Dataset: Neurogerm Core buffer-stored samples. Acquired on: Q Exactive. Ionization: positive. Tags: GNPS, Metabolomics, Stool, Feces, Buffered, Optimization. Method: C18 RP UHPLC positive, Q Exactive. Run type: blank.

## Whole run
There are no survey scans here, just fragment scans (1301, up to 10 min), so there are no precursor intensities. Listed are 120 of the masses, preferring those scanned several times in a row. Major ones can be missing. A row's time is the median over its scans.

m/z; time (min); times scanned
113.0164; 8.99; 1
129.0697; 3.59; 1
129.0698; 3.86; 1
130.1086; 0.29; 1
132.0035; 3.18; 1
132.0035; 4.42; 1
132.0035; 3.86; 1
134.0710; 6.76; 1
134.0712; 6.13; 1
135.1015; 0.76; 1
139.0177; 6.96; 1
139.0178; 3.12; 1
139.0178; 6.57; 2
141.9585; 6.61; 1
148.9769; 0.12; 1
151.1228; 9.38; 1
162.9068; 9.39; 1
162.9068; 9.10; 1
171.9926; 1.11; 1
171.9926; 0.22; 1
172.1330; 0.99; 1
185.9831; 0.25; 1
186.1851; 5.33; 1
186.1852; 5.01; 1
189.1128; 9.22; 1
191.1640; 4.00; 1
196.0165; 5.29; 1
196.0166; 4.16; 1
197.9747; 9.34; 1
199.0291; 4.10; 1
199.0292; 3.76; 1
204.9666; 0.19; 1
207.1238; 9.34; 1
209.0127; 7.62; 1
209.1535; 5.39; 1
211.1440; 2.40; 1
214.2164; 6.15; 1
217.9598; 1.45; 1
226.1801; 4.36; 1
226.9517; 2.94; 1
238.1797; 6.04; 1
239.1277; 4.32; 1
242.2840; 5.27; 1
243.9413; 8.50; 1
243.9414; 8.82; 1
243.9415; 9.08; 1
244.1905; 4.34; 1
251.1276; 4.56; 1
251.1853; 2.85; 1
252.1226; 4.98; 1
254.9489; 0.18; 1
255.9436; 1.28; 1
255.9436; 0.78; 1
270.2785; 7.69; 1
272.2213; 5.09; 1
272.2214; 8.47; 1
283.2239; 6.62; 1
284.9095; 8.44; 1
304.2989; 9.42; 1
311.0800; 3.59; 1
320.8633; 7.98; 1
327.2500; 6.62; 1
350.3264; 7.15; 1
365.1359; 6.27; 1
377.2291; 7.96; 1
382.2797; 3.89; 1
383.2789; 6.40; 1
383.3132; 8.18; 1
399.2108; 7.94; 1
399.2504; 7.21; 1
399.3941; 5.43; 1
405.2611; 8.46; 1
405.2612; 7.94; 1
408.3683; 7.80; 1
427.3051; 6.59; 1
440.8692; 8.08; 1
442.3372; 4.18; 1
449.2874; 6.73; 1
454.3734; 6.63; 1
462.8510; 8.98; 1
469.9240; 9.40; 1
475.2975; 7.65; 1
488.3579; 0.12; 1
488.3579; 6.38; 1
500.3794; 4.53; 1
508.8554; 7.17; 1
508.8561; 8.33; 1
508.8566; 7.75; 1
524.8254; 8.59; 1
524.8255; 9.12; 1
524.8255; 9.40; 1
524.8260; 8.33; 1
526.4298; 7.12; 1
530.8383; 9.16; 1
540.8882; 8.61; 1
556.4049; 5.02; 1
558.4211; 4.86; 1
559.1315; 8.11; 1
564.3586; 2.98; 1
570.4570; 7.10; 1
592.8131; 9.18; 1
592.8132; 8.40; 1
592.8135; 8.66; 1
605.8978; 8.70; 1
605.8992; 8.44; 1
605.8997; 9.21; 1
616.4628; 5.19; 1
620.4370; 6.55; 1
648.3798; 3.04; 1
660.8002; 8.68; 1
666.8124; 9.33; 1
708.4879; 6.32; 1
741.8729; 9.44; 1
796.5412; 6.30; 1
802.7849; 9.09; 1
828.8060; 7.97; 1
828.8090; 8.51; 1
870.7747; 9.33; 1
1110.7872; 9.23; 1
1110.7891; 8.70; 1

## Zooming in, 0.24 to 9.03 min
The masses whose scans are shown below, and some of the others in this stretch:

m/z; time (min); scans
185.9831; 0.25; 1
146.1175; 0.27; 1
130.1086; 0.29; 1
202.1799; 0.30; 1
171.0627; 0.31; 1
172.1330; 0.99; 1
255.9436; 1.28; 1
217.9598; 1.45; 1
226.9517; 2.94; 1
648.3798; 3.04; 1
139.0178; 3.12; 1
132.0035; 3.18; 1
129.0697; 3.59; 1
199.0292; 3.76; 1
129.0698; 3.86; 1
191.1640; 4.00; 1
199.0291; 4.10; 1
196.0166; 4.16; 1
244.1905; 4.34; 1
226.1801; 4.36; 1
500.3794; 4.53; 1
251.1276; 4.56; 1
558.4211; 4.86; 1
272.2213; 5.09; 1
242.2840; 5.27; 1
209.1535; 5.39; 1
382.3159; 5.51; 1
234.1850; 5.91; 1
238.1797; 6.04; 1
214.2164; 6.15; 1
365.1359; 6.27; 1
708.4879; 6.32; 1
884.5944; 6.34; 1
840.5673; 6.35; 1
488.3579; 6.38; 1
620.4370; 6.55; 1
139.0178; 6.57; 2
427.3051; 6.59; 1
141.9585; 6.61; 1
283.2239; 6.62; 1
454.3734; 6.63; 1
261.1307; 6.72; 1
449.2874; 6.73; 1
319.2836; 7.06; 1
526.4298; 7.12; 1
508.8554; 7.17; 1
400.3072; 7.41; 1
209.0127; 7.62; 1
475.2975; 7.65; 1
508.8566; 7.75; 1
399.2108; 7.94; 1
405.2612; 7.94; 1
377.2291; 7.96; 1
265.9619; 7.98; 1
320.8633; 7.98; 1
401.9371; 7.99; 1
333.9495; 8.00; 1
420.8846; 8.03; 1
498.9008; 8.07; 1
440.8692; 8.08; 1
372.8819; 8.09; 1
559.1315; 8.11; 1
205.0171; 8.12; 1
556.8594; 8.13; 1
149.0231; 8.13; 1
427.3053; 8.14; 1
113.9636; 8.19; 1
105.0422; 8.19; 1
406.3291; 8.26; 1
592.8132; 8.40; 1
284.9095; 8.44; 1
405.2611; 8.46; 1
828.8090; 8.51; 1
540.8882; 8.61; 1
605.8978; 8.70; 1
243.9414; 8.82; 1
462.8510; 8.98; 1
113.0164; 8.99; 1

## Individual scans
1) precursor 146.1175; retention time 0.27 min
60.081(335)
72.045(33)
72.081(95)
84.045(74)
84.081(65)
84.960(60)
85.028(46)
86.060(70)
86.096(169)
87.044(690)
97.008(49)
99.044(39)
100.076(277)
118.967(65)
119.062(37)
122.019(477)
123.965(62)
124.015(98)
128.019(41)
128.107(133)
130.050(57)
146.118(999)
Composition C7H16NO2+; not identified further.
Assigned peaks: 146.118 C7H16NO2+ precursor; 128.107 C7H14NO+ loss of H2O; 100.076 C5H10NO+ loss of C2H6O; 87.044 C4H7O2+ loss of C3H9N; 86.096 C5H12N+ loss of C2H4O2; 86.060 C4H8NO+ loss of C3H8O; 84.081 C5H10N+ loss of C2H6O2; 84.045 C4H6NO+; 72.081 C4H10N+ loss of C3H6O2; 72.045 C3H6NO+ loss of C4H10O; 60.081 C3H10N+ loss of C4H6O2

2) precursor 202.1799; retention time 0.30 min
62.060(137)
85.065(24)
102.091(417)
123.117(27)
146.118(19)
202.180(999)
[M+H]+, C11H23NO2, C1(C)(C)CC(O)CC(C)(C)N1CCO, 4-Hydroxy-1-(2-hydroxyethyl)-2,2,6,6-tetramethylpiperidine [level 2].
Assigned peaks: 202.180 C11H24NO2+ precursor; 146.118 C7H16NO2+ loss of C4H8; 123.117 C9H15+; 102.091 C5H12NO+; 85.065 C5H9O+; 62.060 C2H8NO+

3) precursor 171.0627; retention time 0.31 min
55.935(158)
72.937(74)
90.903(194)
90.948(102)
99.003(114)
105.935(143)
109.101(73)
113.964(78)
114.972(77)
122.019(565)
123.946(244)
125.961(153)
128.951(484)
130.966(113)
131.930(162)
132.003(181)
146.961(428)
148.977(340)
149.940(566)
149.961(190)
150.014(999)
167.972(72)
Best ion formula, uncertain: C6H12NaO4+. The call may need more than this one scan. Much of the strong signal is not assigned to this ion.

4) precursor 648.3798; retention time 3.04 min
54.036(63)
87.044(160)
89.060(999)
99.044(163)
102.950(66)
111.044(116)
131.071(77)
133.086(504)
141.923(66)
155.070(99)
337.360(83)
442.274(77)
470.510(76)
Likely formula C28H54O15 ([M+NH4]+, ion C28H58NO15+).
Assigned peaks: 155.070 C8H11O3+; 133.086 C6H13O3+; 131.071 C6H11O3+; 111.044 C6H7O2+; 99.044 C5H7O2+; 89.060 C4H9O2+; 87.044 C4H7O2+
Structure candidates for C28H54O15 [M+NH4]+, most likely first: OCCOCCOCCOCCOCCOCCOC1COC2C(OCCOCCOCCOCCOCCO)COC12 (in silico) 0.14; not listed 0.86

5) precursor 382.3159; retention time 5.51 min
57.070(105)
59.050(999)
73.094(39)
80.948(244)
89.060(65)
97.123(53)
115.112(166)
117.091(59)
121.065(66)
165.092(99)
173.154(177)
Likely formula C19H40O6 ([M+NH4]+, ion C19H44NO6+).
Assigned peaks: 173.154 C10H21O2+; 165.092 C10H13O2+; 121.065 C8H9O+; 117.091 C6H13O2+; 115.112 C7H15O+; 89.060 C4H9O2+; 59.050 C3H7O+; 57.070 C4H9+
Structure candidates for C19H40O6 [M+NH4]+, most likely first: 5,8,11,14-tetramethyl-4,7,10,13,16-pentaoxaicosan-2-ol, CCCCOCC(C)OCC(C)OCC(C)OCC(C)OCC(C)O 0.21; CCCCOC(C)COC(C)COC(C)COC(C)COC(C)CO 0.10; CC(C)COC(C)COC(C)COC(C)COC(C)COC(C)CO 0.06; not listed 0.63

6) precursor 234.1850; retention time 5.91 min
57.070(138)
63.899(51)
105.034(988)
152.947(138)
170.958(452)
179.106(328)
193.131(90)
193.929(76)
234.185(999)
Composition C15H24NO+; not identified further.
Assigned peaks: 234.185 C15H24NO+ precursor; 105.034 C7H5O+; 57.070 C4H9+

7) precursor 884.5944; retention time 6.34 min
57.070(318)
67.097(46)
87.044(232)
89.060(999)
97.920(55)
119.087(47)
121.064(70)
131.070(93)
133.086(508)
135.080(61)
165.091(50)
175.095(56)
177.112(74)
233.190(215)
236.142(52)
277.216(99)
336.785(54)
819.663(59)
[M+NH4]+ of C44H82O16; best candidate, uncertain: CC(C)(C)CC(C)(C)c1ccc(OCCOCCOCCOCCOCCOCCOCCOCCOCCOCCOCCOCCOCCOCCOCCO)cc1.
Assigned peaks: 277.216 C18H29O2+; 236.142 C17H18N+; 233.190 C16H25O+; 177.112 C8H17O4+; 165.091 C10H13O2+; 135.080 C9H11O+; 133.086 C6H13O3+; 131.070 C6H11O3+; 121.064 C8H9O+; 89.060 C4H9O2+; 87.044 C4H7O2+; 57.070 C4H9+
Structure candidates for C44H82O16 [M+NH4]+, most likely first: CC(C)(C)CC(C)(C)c1ccc(OCCOCCOCCOCCOCCOCCOCCOCCOCCOCCOCCOCCOCCOCCOCCO)cc1 0.63; not listed 0.37

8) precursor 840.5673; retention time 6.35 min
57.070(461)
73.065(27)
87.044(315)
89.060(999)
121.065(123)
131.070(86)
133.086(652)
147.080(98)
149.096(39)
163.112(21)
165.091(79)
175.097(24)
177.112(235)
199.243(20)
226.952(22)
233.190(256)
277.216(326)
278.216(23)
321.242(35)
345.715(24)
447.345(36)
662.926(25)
Likely formula C42H78O15 ([M+NH4]+, ion C42H82NO15+).
Assigned peaks: 277.216 C18H29O2+; 233.190 C16H25O+; 177.112 C8H17O4+; 165.091 C10H13O2+; 147.080 C10H11O+; 133.086 C6H13O3+; 131.070 C6H11O3+; 121.065 C8H9O+; 89.060 C4H9O2+; 87.044 C4H7O2+; 57.070 C4H9+
Structure candidates for C42H78O15 [M+NH4]+, most likely first: Triton X-100.14, CC(C)(C)CC(C)(C)c1ccc(OCCOCCOCCOCCOCCOCCOCCOCCOCCOCCOCCOCCOCCOCCO)cc1 0.56; CCCCCCCCc1ccc(OCCOCCOCCOCCOCCOCCOCCOCCOCCOCCOCCOCCOCCOCCO)cc1 0.03; not listed 0.41

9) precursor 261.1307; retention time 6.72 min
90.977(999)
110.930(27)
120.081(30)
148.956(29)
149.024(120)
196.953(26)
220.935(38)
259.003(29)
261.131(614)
Best ion formula, uncertain: C10H22NaO6+. Another ion of the same compound would help confirm this. Much of the strong signal is not assigned to this ion.

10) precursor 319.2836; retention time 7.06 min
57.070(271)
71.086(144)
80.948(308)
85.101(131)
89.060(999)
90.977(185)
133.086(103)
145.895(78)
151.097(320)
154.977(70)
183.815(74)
[M+H]+ of C18H38O4; probably Triethylene Glycol Monododecyl Ether, CCCCCCCCCCCCOCCOCCOCCO or a near isomer.
Assigned peaks: 151.097 C6H15O4+; 85.101 C6H13+; 71.086 C5H11+; 57.070 C4H9+

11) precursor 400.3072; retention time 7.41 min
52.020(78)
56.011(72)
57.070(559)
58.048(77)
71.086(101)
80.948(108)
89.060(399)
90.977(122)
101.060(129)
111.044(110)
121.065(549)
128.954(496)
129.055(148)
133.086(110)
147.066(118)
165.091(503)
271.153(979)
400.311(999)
Tentative: misoprostol (C22H38O5, [M+NH4]+), C(CCCC(=O)OC)CCC1C(=O)CC(O)C1C=CCC(C)(O)CCCC, or a close isomer. Could also be Unoprostone (CCCCCCCC(=O)CCC1C(O)CC(O)C1CC=CCCCC(=O)O).
Assigned peaks: 271.153 C14H23O5+; 165.091 C10H13O2+; 121.065 C8H9O+; 57.070 C4H9+

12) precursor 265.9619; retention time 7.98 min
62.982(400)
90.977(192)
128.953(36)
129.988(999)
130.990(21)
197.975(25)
Reads as inorganic or metal-containing ion.

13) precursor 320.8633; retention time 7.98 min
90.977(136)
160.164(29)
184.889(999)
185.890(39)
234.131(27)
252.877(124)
Reads as inorganic or metal-containing ion.

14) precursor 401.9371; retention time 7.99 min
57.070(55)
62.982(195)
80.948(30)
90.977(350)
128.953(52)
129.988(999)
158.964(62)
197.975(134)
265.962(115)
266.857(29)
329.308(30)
Reads as inorganic or metal-containing ion.

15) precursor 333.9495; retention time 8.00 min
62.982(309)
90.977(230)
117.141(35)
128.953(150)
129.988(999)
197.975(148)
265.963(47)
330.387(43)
Reads as inorganic or metal-containing ion.

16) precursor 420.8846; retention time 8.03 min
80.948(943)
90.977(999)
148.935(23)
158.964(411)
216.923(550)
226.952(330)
Reads as inorganic or metal-containing ion.

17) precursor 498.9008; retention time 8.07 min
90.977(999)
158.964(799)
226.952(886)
Reads as salt cluster ion.

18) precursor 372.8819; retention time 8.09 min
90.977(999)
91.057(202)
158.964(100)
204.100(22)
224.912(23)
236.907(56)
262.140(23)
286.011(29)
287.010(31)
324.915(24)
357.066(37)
Reads as inorganic or metal-containing ion.

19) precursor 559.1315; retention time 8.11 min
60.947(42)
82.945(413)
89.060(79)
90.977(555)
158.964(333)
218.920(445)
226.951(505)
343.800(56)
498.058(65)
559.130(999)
Unassigned.

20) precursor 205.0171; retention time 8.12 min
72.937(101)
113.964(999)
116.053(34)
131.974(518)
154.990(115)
Reads as inorganic or metal-containing ion.

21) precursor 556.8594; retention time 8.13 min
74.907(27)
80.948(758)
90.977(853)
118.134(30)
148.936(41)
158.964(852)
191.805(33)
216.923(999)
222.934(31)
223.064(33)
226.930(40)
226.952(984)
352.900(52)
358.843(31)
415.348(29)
Reads as inorganic or metal-containing ion.

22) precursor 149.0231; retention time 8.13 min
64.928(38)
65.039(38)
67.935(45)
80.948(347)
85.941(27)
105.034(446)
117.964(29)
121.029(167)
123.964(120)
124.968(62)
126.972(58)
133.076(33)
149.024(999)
Best ion formula, uncertain: C8H5O3+.

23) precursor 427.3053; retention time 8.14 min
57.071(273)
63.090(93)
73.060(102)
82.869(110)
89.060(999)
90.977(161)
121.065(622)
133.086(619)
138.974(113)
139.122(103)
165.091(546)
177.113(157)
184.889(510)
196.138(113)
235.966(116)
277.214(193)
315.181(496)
[M+H]+ of C24H42O6; best candidate, uncertain: CC(C)(C)CC(C)(C)c1ccc(OCCOCCOCCOCCOCCO)cc1.
Assigned peaks: 315.181 C16H27O6+; 165.091 C10H13O2+; 121.065 C8H9O+; 57.071 C4H9+
Structure candidates for C24H42O6 [M+H]+, most likely first: CC(C)(C)CC(C)(C)c1ccc(OCCOCCOCCOCCOCCO)cc1 0.70; not listed 0.30

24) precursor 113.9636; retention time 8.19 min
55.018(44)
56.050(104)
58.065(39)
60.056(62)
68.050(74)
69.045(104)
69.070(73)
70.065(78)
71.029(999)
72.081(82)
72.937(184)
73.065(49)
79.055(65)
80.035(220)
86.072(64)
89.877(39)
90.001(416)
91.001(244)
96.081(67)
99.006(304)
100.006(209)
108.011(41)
Probably not a sample metabolite as such: iron adduct ion, FeC2H4NO+. A better scan would help confirm this.

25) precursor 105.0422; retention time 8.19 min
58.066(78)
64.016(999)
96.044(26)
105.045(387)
Best ion formula, uncertain: C4H6N2Na+. A better scan would help confirm this.
Assigned peaks: 64.016 C2H3NNa+ loss of C2H3N

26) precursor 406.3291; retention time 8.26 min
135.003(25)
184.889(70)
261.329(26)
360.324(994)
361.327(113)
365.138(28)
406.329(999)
Best ion formula, uncertain: C23H45NNaO3+. A better scan would help confirm this.
Assigned peaks: 406.329 C23H45NNaO3+ precursor; 360.324 C22H43NNaO+ loss of CH2O2
Structure candidates for C23H45NO3 [M+Na]+, most likely first: Serinolamide A, CCCCCCCCCCCCCC=CCCC(=O)N(C)C(CO)COC 0.21; 11-(dodecanoylamino)undecanoic acid, CCCCCCCCCCCC(=O)NCCCCCCCCCCC(=O)O 0.04; not listed 0.75

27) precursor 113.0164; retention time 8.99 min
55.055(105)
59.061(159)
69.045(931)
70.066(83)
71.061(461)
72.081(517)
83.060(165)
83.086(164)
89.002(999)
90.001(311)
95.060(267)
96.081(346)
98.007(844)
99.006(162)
No annotation.

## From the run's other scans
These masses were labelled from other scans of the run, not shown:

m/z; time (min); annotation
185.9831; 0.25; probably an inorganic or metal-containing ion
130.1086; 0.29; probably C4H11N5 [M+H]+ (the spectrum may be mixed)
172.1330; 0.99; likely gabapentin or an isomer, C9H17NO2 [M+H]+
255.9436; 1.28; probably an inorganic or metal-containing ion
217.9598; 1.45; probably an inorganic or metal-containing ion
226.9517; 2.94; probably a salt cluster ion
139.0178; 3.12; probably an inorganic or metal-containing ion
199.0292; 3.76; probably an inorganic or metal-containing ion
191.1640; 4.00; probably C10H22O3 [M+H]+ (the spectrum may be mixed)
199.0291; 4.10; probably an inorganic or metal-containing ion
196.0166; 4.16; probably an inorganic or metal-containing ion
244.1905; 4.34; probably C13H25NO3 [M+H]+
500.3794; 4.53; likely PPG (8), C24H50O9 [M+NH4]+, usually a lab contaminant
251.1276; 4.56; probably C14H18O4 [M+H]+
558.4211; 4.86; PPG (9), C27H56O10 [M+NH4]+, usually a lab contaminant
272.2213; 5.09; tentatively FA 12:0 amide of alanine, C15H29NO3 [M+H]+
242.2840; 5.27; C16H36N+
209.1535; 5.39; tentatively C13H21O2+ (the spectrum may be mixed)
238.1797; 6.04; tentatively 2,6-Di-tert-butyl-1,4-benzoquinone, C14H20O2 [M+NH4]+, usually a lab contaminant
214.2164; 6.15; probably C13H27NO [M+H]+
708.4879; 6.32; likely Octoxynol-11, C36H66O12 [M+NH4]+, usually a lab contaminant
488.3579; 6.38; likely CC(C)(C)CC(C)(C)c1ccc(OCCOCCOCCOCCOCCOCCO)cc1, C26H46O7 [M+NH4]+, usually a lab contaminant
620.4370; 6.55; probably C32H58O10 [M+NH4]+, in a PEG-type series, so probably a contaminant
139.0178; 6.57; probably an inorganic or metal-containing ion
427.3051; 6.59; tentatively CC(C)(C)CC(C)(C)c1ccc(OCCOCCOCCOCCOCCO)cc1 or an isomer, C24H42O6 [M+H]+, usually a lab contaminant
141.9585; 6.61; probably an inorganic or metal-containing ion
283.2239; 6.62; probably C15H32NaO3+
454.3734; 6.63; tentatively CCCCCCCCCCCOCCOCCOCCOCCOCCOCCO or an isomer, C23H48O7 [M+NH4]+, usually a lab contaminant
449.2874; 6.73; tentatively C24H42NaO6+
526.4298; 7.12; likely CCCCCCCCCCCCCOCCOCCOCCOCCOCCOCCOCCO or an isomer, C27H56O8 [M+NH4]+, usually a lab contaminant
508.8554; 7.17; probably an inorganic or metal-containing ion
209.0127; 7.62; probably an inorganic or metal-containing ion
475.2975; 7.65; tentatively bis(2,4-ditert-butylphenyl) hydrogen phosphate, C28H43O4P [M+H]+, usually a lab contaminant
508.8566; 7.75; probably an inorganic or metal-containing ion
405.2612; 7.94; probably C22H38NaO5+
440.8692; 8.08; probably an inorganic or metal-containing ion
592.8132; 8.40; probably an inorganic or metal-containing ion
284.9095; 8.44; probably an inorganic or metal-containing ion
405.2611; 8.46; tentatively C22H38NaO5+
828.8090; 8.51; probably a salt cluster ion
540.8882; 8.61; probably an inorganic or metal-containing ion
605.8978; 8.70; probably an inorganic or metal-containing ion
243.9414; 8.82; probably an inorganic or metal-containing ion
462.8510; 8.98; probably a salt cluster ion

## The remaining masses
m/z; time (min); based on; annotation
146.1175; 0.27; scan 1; C7H16NO2+
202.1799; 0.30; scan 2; putatively 4-Hydroxy-1-(2-hydroxyethyl)-2,2,6,6-tetramethylpiperidine, C11H23NO2 [M+H]+, usually a lab contaminant
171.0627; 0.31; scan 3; tentatively C6H12NaO4+ (the spectrum may be mixed)
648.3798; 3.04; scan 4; probably C28H54O15 [M+NH4]+
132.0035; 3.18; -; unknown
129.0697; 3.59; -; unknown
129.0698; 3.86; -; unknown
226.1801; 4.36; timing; probably [M+H-H2O]+ of the molecule that gives 244.1905 (C13H25NO3)
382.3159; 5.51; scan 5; probably C19H40O6 [M+NH4]+
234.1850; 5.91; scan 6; C15H24NO+
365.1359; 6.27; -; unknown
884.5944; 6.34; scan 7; tentatively CC(C)(C)CC(C)(C)c1ccc(OCCOCCOCCOCCOCCOCCOCCOCCOCCOCCOCCOCCOCCOCCOCCO)cc1, C44H82O16 [M+NH4]+, usually a lab contaminant
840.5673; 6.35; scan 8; probably C42H78O15 [M+NH4]+, in a PEG-type series, so probably a contaminant
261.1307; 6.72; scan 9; tentatively C10H22NaO6+ (the spectrum may be mixed)
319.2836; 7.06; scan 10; likely Triethylene Glycol Monododecyl Ether or an isomer, C18H38O4 [M+H]+, usually a lab contaminant
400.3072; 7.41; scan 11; tentatively misoprostol or an isomer, C22H38O5 [M+NH4]+
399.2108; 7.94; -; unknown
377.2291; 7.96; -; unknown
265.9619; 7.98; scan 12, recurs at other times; probably an inorganic or metal-containing ion (perhaps background, or a peak's tail)
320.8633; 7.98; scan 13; probably an inorganic or metal-containing ion
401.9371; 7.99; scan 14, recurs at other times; probably an inorganic or metal-containing ion (perhaps background, or a peak's tail)
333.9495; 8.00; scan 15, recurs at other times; probably an inorganic or metal-containing ion (perhaps background, or a peak's tail)
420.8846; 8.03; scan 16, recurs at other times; probably an inorganic or metal-containing ion (perhaps background, or a peak's tail)
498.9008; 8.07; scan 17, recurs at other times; probably a salt cluster ion (perhaps background, or a peak's tail)
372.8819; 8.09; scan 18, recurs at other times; probably an inorganic or metal-containing ion (perhaps background, or a peak's tail)
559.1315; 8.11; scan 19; unknown
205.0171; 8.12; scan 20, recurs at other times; probably an inorganic or metal-containing ion (perhaps background, or a peak's tail)
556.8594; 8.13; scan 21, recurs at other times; probably an inorganic or metal-containing ion (perhaps background, or a peak's tail)
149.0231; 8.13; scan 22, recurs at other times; tentatively C8H5O3+ (perhaps background, or a peak's tail)
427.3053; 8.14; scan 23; tentatively CC(C)(C)CC(C)(C)c1ccc(OCCOCCOCCOCCOCCO)cc1, C24H42O6 [M+H]+, usually a lab contaminant
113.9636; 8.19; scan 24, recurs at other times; probably an iron adduct ion (perhaps background, or a peak's tail)
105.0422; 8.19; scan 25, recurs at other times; tentatively C4H6N2Na+ (perhaps background, or a peak's tail)
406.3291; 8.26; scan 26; tentatively C23H45NNaO3+
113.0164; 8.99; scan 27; unknown

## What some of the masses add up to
- At 4.34 min, 2 masses probably come from one molecule, C13H25NO3: 244.1905 [M+H]+ and 226.1801 [M+H-H2O]+.